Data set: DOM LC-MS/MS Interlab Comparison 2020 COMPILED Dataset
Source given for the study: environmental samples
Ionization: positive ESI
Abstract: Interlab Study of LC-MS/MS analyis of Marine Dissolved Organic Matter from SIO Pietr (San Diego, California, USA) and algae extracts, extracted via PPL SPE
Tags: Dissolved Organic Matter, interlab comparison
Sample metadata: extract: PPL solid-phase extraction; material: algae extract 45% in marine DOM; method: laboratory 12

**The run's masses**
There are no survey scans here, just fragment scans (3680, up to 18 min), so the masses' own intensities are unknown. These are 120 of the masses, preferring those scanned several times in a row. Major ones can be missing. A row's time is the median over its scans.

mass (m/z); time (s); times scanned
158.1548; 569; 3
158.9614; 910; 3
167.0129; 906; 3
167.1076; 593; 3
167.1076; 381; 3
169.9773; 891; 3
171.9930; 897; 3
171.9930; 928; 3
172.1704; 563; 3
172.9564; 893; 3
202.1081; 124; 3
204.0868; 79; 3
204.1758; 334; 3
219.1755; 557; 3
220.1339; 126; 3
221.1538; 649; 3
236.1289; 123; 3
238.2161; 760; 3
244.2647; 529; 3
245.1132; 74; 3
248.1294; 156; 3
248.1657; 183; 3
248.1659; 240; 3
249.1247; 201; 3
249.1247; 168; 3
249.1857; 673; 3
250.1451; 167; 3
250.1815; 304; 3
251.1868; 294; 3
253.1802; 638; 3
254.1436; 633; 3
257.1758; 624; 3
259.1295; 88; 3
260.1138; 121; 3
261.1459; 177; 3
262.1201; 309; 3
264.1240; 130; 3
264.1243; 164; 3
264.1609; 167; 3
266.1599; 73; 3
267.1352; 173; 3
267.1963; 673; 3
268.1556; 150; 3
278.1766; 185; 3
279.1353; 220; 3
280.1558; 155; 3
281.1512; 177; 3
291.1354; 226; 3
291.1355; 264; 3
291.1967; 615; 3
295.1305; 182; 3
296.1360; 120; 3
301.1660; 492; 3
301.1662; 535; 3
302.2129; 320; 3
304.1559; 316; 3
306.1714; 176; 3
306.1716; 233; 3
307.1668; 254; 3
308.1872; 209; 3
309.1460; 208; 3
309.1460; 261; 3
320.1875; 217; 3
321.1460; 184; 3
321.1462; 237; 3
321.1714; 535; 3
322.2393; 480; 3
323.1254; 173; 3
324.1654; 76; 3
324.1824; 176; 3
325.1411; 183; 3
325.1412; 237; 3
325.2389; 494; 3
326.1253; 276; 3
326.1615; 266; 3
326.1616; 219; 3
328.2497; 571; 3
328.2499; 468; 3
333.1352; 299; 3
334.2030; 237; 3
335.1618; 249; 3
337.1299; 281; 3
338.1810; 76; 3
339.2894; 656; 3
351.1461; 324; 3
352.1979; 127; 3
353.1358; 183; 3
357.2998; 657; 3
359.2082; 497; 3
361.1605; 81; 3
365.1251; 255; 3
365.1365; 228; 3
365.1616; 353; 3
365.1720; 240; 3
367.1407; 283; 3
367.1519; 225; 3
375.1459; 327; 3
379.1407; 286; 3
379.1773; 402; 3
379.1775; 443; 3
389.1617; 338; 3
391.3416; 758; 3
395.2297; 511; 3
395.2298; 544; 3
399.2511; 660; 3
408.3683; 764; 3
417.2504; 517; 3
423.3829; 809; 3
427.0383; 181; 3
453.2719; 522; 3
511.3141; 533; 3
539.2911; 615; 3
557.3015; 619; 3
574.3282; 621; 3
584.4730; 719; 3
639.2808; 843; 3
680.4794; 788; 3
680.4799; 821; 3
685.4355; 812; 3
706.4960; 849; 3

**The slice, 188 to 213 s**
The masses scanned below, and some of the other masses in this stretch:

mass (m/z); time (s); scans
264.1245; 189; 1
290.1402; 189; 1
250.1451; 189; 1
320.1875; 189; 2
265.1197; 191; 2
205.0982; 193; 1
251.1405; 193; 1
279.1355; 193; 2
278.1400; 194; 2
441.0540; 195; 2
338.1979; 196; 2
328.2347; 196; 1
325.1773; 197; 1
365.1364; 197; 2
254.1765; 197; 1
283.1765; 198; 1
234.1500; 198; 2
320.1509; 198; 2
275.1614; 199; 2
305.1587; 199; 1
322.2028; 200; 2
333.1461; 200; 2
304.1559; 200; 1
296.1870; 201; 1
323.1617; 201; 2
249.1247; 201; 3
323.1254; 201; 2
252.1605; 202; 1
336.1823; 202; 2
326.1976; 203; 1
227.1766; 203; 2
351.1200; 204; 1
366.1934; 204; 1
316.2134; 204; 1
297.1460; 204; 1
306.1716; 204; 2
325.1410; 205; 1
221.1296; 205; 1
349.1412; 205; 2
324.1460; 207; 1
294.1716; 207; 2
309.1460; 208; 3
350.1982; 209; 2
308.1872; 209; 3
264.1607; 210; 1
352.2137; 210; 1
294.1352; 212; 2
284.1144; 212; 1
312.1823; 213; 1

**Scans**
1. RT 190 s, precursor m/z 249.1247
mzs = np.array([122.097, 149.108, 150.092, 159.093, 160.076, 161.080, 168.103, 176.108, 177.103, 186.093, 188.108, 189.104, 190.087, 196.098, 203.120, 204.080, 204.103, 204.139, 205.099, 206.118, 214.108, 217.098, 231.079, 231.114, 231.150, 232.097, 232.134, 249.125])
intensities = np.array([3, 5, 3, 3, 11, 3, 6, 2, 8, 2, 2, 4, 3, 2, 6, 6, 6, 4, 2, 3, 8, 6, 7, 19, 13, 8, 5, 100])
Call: C13H17N2O3+; most likely C13H16N2O3 as [M+H]+. No structure assigned. (p = 0.94).
Fragment ions: 122.097: C8H12N+; 149.108: C9H13N2+; 150.092: C9H12NO+ loss of C4H5NO2; 159.093: C10H11N2+ loss of C3H6O3; 160.076: C10H10NO+ loss of C3H7NO2; 168.103: C9H14NO2+ loss of C4H3NO; 176.108: C11H14NO+ loss of C2H3NO2; 177.103: C10H13N2O+ loss of C3H4O2; 186.093: C12H12NO+ loss of CH5NO2; 188.108: C12H14NO+ loss of CH3NO2; 189.104: C11H13N2O+ loss of C2H4O2; 190.087: C11H12NO2+ loss of C2H5NO; 196.098: C10H14NO3+ loss of C3H3N; 203.120: C12H15N2O+ loss of CH2O2; 204.080: C12H12O3+•; 204.103: C12H14NO2+ loss of CH3NO; 205.099: C11H13N2O2+ loss of C2H4O; 206.118: C12H16NO2+ loss of HNCO; 217.098: C12H13N2O2+ loss of CH4O; 231.114: C13H15N2O2+ loss of H2O; 232.097: C13H14NO3+ loss of NH3; 249.125: C13H17N2O3+ precursor
Ranked candidates for C13H16N2O3 [M+H]+: CC(NCCc1c[nH]c2ccc(O)cc12)C(=O)O 0.10; something else 0.90

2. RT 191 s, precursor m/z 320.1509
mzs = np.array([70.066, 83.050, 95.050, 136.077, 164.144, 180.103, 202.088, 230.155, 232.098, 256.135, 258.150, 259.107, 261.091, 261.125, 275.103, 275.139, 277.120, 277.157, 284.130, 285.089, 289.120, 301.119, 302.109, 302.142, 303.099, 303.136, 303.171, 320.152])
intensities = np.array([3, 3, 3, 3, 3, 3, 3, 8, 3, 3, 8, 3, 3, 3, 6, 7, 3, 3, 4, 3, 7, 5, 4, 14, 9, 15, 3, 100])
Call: C17H22NO5+; most likely C17H21NO5 as [M+H]+. No structure assigned. (p = 0.81).
Fragment ions: 70.066: C4H8N+; 83.050: C5H7O+; 95.050: C6H7O+; 136.077: C8H10NO+; 164.144: C11H18N+; 180.103: C10H14NO2+; 202.088: C12H12NO2+; 230.155: C15H20NO+ loss of C2H2O4; 232.098: C13H14NO3+ loss of C4H8O2; 256.135: C16H18NO2+ loss of CH2O2 + H2O; 258.150: C16H20NO2+ loss of CH2O3; 284.130: C17H18NO3+ loss of 2 H2O; 302.142: C17H20NO4+ loss of H2O; 320.152: C17H22NO5+ precursor

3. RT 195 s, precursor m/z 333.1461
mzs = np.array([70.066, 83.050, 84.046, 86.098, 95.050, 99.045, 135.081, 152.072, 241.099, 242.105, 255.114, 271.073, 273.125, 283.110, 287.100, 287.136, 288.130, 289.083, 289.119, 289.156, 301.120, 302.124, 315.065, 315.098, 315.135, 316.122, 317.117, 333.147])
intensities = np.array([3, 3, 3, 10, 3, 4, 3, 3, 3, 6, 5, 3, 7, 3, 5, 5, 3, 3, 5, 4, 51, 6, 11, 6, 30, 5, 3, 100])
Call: Tentative composition C17H21N2O5+. (p = 0.88).
Fragment ions: 70.066: C4H8N+; 83.050: C5H7O+; 84.046: C4H6NO+; 86.098: C5H12N+; 95.050: C6H7O+; 99.045: C5H7O2+; 152.072: C8H10NO2+; 241.099: C14H13N2O2+ loss of C3H8O3; 242.105: C11H16NO5+ loss of C6H5N; 255.114: C15H15N2O2+ loss of C2H6O3; 271.073: C14H11N2O4+; 273.125: C15H17N2O3+ loss of C2H4O2; 283.110: C16H15N2O3+; 289.083: C14H13N2O5+ loss of C3H8; 289.119: C15H17N2O4+ loss of C2H4O; 289.156: C16H21N2O3+ loss of CO2; 301.120: C16H17N2O4+ loss of CH4O; 315.135: C17H19N2O4+ loss of H2O; 333.147: C17H21N2O5+ precursor

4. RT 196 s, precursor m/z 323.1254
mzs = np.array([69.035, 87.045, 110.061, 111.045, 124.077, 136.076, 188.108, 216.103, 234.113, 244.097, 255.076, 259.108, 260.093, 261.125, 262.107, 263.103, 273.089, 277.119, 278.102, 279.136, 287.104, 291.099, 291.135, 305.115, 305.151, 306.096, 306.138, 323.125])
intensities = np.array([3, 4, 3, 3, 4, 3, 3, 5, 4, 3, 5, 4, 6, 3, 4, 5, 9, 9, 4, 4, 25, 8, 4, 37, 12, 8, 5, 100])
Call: The ion is C15H19N2O6+. (p = 0.99).
Fragment ions: 69.035: C4H5O+; 87.045: C4H7O2+; 110.061: C6H8NO+; 111.045: C6H7O2+; 124.077: C7H10NO+; 136.076: C8H10NO+; 188.108: C12H14NO+; 216.103: C13H14NO2+; 234.113: C13H16NO3+ loss of C2H3NO3; 255.076: C14H11N2O3+; 259.108: C14H15N2O3+ loss of CH2O2 + H2O; 260.093: C14H14NO4+ loss of CH5NO2; 261.125: C14H17N2O3+ loss of CH2O3; 263.103: C13H15N2O4+ loss of C2H4O2; 273.089: C14H13N2O4+; 277.119: C14H17N2O4+ loss of CH2O2; 279.136: C14H19N2O4+ loss of CO2; 287.104: C15H15N2O4+ loss of 2 H2O; 291.099: C14H15N2O5+ loss of CH4O; 305.115: C15H17N2O5+ loss of H2O; 323.125: C15H19N2O6+ precursor

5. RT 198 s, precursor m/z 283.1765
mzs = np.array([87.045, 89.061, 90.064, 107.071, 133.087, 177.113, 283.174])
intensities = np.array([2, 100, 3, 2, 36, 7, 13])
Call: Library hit: Hexaethylene glycol; C12H26O7; [M+H]+; C(O)COCCOCCOCCOCCOCCO. Belongs to Organooxygen compounds.
Fragment ions: 87.045: C4H7O2+; 89.061: C4H9O2+ (piece *CCOCCO); 177.113: C8H17O4+ (piece *CCOCCOCCOCCO); 283.174: C12H27O7+ precursor

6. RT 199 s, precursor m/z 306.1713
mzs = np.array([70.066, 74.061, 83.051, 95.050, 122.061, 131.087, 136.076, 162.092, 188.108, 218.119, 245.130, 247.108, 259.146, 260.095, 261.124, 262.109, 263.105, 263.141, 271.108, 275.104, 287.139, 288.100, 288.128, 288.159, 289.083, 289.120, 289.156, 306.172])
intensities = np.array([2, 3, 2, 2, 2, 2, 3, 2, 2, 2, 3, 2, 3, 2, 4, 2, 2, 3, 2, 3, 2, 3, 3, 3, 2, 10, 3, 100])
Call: Tentative composition C17H24NO4+.

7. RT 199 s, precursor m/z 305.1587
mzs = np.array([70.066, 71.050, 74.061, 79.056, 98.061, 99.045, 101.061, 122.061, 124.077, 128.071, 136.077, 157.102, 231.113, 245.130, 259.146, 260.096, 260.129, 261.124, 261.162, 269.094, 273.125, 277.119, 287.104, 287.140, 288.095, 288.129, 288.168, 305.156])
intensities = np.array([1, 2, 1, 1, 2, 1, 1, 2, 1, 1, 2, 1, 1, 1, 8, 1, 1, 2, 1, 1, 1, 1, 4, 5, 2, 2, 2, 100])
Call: Comes out with scan 5, and the two masses fit one molecule, C12H26O7, as [M+H]+ there and [M+Na]+ here. Going by this scan only: Fragments with one fitting formula: 157.102 C12H13+, 124.077 C7H10NO+, 101.061 C5H9O2+, 99.045 C5H7O2+, 98.061 C5H8NO+, 79.056 C6H7+, 74.061 C3H8NO+, 71.050 C4H7O+, 70.066 C4H8N+. Often a marker: 70.066 (proline immonium); isomers are possible. No confident formula. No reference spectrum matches.

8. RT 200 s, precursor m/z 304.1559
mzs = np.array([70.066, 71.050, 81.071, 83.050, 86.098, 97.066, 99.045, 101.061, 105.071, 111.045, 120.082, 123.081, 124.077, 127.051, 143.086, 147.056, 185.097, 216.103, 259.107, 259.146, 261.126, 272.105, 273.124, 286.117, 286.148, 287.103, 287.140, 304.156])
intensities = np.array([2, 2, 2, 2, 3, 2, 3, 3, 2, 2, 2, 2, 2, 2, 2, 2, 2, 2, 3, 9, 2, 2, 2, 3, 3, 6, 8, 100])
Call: The ion is C17H22NO4+. (p = 0.93). Class: Benzene and substituted derivatives. A better scan would help confirm this.
Fragment ions: 70.066: C4H8N+; 71.050: C4H7O+; 81.071: C6H9+; 83.050: C5H7O+; 86.098: C5H12N+; 97.066: C6H9O+; 99.045: C5H7O2+; 101.061: C5H9O2+; 105.071: C8H9+; 111.045: C6H7O2+; 120.082: C8H10N+; 124.077: C7H10NO+; 143.086: C11H11+; 185.097: C13H13O+; 216.103: C13H14NO2+ loss of C4H8O2; 272.105: C16H16O4+•; 304.156: C17H22NO4+ precursor

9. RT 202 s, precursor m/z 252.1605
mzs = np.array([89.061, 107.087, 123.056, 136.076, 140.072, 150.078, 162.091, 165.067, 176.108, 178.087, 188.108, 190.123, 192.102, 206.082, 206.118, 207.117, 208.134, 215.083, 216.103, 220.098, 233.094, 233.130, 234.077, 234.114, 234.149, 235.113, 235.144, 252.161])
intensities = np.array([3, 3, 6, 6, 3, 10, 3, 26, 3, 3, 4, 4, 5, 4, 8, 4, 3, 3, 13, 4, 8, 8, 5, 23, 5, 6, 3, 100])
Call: Tentative composition C14H22NO3+.

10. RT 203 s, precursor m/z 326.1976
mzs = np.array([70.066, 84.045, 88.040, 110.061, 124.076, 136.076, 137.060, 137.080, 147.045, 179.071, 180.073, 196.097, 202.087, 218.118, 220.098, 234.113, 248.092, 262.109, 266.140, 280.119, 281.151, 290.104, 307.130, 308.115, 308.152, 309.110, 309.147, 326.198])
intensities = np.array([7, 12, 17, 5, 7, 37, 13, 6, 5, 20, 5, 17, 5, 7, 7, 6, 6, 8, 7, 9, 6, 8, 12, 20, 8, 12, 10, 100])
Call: Tentative composition C17H28NO5+. A better scan would help confirm this. (p = 0.76).
Fragment ions: 70.066: C4H8N+; 84.045: C4H6NO+; 88.040: C3H6NO2+; 110.061: C6H8NO+; 124.076: C7H10NO+; 136.076: C8H10NO+; 137.060: C8H9O2+; 147.045: C9H7O2+; 179.071: C10H11O3+; 196.097: C10H14NO3+; 266.140: C14H20NO4+ loss of C3H8O; 326.198: C17H28NO5+ precursor

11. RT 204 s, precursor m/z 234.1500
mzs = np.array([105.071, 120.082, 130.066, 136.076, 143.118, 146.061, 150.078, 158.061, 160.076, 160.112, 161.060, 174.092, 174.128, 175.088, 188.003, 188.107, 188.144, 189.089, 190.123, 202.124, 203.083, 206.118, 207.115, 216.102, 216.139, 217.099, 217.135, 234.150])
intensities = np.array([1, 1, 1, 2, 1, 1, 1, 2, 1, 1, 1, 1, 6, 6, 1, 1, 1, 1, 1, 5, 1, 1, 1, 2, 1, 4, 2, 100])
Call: The ion is C14H20NO2+. (p = 0.97).
Fragment ions: 105.071: C8H9+; 120.082: C8H10N+; 130.066: C9H8N+; 136.076: C8H10NO+ loss of C6H10O; 146.061: C9H8NO+ loss of C5H12O; 160.076: C10H10NO+ loss of C4H10O; 160.112: C11H14N+ loss of C3H6O2; 161.060: C10H9O2+ loss of C4H11N; 174.092: C11H12NO+ loss of C3H8O; 174.128: C12H16N+ loss of C2H4O2; 188.107: C12H14NO+ loss of C2H6O; 188.144: C13H18N+ loss of CH2O2; 190.123: C12H16NO+ loss of C2H4O; 202.124: C13H16NO+ loss of CH4O; 206.118: C12H16NO2+ loss of C2H4; 216.139: C14H18NO+ loss of H2O; 234.150: C14H20NO2+ precursor

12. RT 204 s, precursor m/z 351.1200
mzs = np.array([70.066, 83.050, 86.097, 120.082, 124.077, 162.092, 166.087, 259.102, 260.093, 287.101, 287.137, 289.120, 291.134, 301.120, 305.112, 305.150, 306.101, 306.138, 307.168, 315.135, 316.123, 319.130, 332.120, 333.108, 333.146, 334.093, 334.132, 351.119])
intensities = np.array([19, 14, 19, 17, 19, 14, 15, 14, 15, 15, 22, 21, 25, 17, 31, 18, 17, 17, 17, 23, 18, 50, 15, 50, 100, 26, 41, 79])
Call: Neutral losses: NH3 to 334.093. Fragments with one fitting formula: 124.077 C7H10NO+, 120.082 C8H10N+, 86.097 C5H12N+, 83.050 C5H7O+, 70.066 C4H8N+. Often a marker: 120.082 (phenylalanine immonium), 86.097 (leucine or isoleucine immonium), 70.066 (proline immonium); isomers are possible. No confident formula. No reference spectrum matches.

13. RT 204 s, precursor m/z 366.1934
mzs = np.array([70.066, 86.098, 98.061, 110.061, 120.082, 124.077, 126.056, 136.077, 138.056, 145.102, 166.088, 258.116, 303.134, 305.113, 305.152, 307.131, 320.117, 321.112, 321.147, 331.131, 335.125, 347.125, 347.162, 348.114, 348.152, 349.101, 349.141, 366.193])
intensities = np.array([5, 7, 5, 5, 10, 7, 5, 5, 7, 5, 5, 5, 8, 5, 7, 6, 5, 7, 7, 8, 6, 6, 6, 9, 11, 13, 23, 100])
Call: Fragments with one fitting formula: 145.102 C11H13+, 138.056 C7H8NO2+, 126.056 C6H8NO2+, 124.077 C7H10NO+, 120.082 C8H10N+, 110.061 C6H8NO+, 98.061 C5H8NO+, 86.098 C5H12N+, 70.066 C4H8N+. Often a marker: 120.082 (phenylalanine immonium), 86.098 (leucine or isoleucine immonium), 70.066 (proline immonium); isomers are possible. No confident formula. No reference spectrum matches.

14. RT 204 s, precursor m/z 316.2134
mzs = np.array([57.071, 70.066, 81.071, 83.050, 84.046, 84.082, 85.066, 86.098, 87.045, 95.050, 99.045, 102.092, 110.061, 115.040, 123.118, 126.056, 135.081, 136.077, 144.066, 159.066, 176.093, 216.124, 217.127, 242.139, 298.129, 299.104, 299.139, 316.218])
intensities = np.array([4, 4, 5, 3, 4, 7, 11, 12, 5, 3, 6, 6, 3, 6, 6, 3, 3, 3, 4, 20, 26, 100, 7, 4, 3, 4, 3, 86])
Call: Candidate ion formulas, none certain: C16H30NO5+ 0.81. Top candidate: [M+H]+ of C16H29NO5. If C16H30NO5+: peaks explained: 216.124 C10H18NO4+, 176.093 C7H14NO4+, 159.066 C7H11O4+, 123.118 C9H15+, 115.040 C5H7O3+, 102.092 C5H12NO+, 99.045 C5H7O2+, 87.045 C4H7O2+, 86.098 C5H12N+, 85.066 C5H9O+, 84.082 C5H10N+, 81.071 C6H9+. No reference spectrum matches.

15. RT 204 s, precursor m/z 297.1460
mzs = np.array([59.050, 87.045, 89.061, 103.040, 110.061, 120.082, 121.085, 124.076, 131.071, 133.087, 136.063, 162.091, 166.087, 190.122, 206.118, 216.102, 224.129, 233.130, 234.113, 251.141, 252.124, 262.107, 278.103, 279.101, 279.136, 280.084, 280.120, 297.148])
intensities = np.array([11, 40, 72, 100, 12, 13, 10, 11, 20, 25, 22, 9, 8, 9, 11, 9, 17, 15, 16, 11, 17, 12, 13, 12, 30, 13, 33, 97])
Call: C14H21N2O5+; most likely C14H17NO5 as [M+NH4]+. No structure assigned. (p = 0.70).
Fragment ions: 59.050: C3H7O+; 87.045: C4H7O2+; 89.061: C4H9O2+; 103.040: C4H7O3+; 110.061: C6H8NO+; 120.082: C8H10N+; 124.076: C7H10NO+; 131.071: C6H11O3+; 166.087: C9H12NO2+; 206.118: C12H16NO2+ loss of C2H5NO3; 216.102: C13H14NO2+; 224.129: C12H18NO3+ loss of C2H3NO2; 233.130: C13H17N2O2+ loss of CH2O2 + H2O; 234.113: C13H16NO3+ loss of CH5NO2; 251.141: C13H19N2O3+ loss of CH2O2; 252.124: C13H18NO4+ loss of CH3NO; 262.107: C14H16NO4+ loss of H2O + NH3; 279.136: C14H19N2O4+ loss of H2O; 280.120: C14H18NO5+ loss of NH3; 297.148: C14H21N2O5+ precursor

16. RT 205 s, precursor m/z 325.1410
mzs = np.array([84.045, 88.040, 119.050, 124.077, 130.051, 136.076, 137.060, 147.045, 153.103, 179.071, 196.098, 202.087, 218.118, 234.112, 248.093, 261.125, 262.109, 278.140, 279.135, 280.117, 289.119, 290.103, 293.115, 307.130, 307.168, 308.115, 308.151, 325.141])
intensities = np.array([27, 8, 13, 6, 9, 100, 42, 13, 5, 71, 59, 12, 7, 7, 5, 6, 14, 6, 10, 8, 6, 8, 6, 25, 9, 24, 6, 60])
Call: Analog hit: Glutamyltyrosine | NC(CCC(O)=NC(Cc1ccc(O)cc1)C(=O)O)C(=O)O | [M+H]+ | delta +14.0157 | +CH2. (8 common, 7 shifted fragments) Ion C15H21N2O6+, neutral C15H20N2O6. The formula is firmer than the structure.
Fragment ions: 84.045: C4H6NO+; 119.050: C8H7O+; 130.051: C5H8NO3+; 136.076: C8H10NO+; 137.060: C8H9O2+; 147.045: C9H7O2+; 179.071: C10H11O3+; 196.098: C10H14NO3+; 202.087: C12H12NO2+; 248.093: C13H14NO4+ loss of C2H7NO2; 262.109: C14H16NO4+ loss of CH5NO2; 293.115: C14H17N2O5+ loss of CH4O; 307.130: C15H19N2O5+ loss of H2O; 308.115: C15H18NO6+ loss of NH3; 325.141: C15H21N2O6+ precursor

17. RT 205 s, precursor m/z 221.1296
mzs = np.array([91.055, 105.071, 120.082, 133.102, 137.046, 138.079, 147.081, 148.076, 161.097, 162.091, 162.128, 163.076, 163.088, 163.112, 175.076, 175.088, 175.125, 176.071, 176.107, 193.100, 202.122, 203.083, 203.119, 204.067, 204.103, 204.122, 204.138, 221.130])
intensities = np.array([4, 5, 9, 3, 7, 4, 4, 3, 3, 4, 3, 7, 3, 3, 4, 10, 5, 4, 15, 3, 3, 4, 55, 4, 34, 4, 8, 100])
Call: C12H17N2O2+; most likely C12H16N2O2 as [M+H]+. No structure assigned. (p = 0.83).
Fragment ions: 91.055: C7H7+; 105.071: C8H9+; 120.082: C8H10N+; 147.081: C10H11O+ loss of C2H6N2O; 148.076: C9H10NO+ loss of C3H7NO; 161.097: C11H13O+ loss of CH4N2O; 162.091: C10H12NO+ loss of C2H5NO; 162.128: C11H16N+ loss of CHNO2; 163.076: C10H11O2+ loss of C2H6N2; 163.088: C9H11N2O+ loss of C3H6O; 163.112: C11H15O+ loss of CH2N2O; 175.076: C11H11O2+ loss of CH6N2; 175.088: C10H11N2O+ loss of C2H6O; 175.125: C11H15N2+ loss of CH2O2; 176.071: C10H10NO2+ loss of C2H7N; 176.107: C11H14NO+ loss of CH3NO; 203.119: C12H15N2O+ loss of H2O; 204.103: C12H14NO2+ loss of NH3; 221.130: C12H17N2O2+ precursor

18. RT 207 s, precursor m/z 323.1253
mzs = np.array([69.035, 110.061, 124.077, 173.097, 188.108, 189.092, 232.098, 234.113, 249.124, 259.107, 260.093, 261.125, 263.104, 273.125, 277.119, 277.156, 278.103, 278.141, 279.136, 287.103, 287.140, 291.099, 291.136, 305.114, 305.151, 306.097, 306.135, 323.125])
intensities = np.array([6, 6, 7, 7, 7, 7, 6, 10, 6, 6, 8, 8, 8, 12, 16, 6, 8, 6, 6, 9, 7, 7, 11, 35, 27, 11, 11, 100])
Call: Tentative composition C15H19N2O6+. (p = 0.89).
Fragment ions: 69.035: C4H5O+; 110.061: C6H8NO+; 124.077: C7H10NO+; 173.097: C12H13O+; 188.108: C12H14NO+; 189.092: C12H13O2+; 232.098: C13H14NO3+ loss of C2H5NO3; 234.113: C13H16NO3+ loss of C2H3NO3; 249.124: C13H17N2O3+ loss of C2H2O3; 259.107: C11H17NO6+•; 260.093: C14H14NO4+ loss of CH5NO2; 261.125: C14H17N2O3+ loss of CH2O3; 263.104: C13H15N2O4+ loss of C2H4O2; 277.119: C14H17N2O4+ loss of CH2O2; 278.103: C14H16NO5+ loss of CH3NO; 279.136: C14H19N2O4+ loss of CO2; 287.103: C15H15N2O4+ loss of 2 H2O; 291.099: C14H15N2O5+ loss of CH4O; 305.114: C15H17N2O5+ loss of H2O; 323.125: C15H19N2O6+ precursor

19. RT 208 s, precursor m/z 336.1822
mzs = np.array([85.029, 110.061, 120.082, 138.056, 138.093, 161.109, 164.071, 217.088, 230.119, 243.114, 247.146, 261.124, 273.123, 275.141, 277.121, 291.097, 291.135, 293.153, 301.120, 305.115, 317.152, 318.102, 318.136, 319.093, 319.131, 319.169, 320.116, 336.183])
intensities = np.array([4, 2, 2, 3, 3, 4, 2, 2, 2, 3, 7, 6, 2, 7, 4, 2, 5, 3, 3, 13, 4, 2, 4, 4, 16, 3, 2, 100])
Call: Reads as metal adduct ion. (p = 0.58)

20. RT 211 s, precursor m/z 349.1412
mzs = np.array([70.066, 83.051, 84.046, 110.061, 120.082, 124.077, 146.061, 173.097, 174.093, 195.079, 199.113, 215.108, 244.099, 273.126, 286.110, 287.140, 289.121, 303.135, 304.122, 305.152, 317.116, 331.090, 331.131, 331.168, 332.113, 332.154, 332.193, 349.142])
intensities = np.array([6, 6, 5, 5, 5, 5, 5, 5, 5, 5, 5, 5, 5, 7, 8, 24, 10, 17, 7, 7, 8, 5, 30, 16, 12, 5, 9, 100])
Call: The ion is C17H21N2O6+. (p = 0.97).
Fragment ions: 70.066: C4H8N+; 83.051: C5H7O+; 84.046: C4H6NO+; 110.061: C6H8NO+; 120.082: C8H10N+; 124.077: C7H10NO+; 146.061: C9H8NO+; 173.097: C12H13O+; 174.093: C11H12NO+; 199.113: C14H15O+; 215.108: C14H15O2+; 244.099: C14H14NO3+; 273.126: C15H17N2O3+ loss of C2H4O3; 286.110: C16H16NO4+ loss of CH5NO2; 287.140: C16H19N2O3+ loss of CH2O3; 289.121: C15H17N2O4+ loss of C2H4O2; 303.135: C16H19N2O4+ loss of CH2O2; 305.152: C16H21N2O4+ loss of CO2; 317.116: C16H17N2O5+ loss of CH4O; 331.131: C17H19N2O5+ loss of H2O; 332.113: C17H18NO6+ loss of NH3; 349.142: C17H21N2O6+ precursor

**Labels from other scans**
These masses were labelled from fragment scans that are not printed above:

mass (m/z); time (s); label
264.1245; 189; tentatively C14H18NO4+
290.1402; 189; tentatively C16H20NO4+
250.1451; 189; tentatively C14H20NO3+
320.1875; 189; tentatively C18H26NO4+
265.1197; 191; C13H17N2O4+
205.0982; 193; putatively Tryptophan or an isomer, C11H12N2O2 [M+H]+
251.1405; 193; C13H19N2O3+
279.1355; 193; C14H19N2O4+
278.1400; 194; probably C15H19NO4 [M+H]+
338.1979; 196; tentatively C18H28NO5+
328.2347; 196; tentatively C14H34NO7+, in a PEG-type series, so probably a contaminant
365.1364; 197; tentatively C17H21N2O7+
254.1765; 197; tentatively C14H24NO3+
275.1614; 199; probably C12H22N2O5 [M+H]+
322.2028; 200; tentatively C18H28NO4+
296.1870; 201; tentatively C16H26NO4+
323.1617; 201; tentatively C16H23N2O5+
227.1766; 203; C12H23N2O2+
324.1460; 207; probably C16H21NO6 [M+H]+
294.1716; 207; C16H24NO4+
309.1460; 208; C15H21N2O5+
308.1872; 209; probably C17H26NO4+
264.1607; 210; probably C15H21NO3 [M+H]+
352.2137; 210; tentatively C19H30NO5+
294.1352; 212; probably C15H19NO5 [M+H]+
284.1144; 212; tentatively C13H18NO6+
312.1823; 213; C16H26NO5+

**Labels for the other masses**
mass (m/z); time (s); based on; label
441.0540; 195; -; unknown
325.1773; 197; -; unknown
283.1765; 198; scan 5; putatively Hexaethylene glycol, C12H26O7 [M+H]+, usually a lab contaminant
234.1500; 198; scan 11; C14H20NO2+
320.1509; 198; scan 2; probably C17H21NO5 [M+H]+
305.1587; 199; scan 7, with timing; probably [M+Na]+ of the molecule that gives 283.1765 (putatively Hexaethylene glycol), usually a lab contaminant
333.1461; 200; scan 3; tentatively C17H21N2O5+
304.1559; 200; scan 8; probably C17H22NO4+
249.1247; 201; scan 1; probably C13H16N2O3 [M+H]+
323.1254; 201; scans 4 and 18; C15H19N2O6+
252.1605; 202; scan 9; tentatively C14H22NO3+
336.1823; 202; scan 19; probably a metal adduct ion
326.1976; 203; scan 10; tentatively C17H28NO5+
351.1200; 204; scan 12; unknown
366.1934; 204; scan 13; unknown
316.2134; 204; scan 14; unknown
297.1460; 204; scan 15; probably C14H17NO5 [M+NH4]+
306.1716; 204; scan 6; tentatively C17H24NO4+
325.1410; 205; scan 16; probably C15H20N2O6 [M+H]+
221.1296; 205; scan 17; probably C12H16N2O2 [M+H]+
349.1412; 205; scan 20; C17H21N2O6+
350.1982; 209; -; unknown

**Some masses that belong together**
- At 198 s, 2 masses probably come from one molecule, putatively Hexaethylene glycol (C12H26O7), usually a lab contaminant: 283.1765 [M+H]+ and 305.1587 [M+Na]+.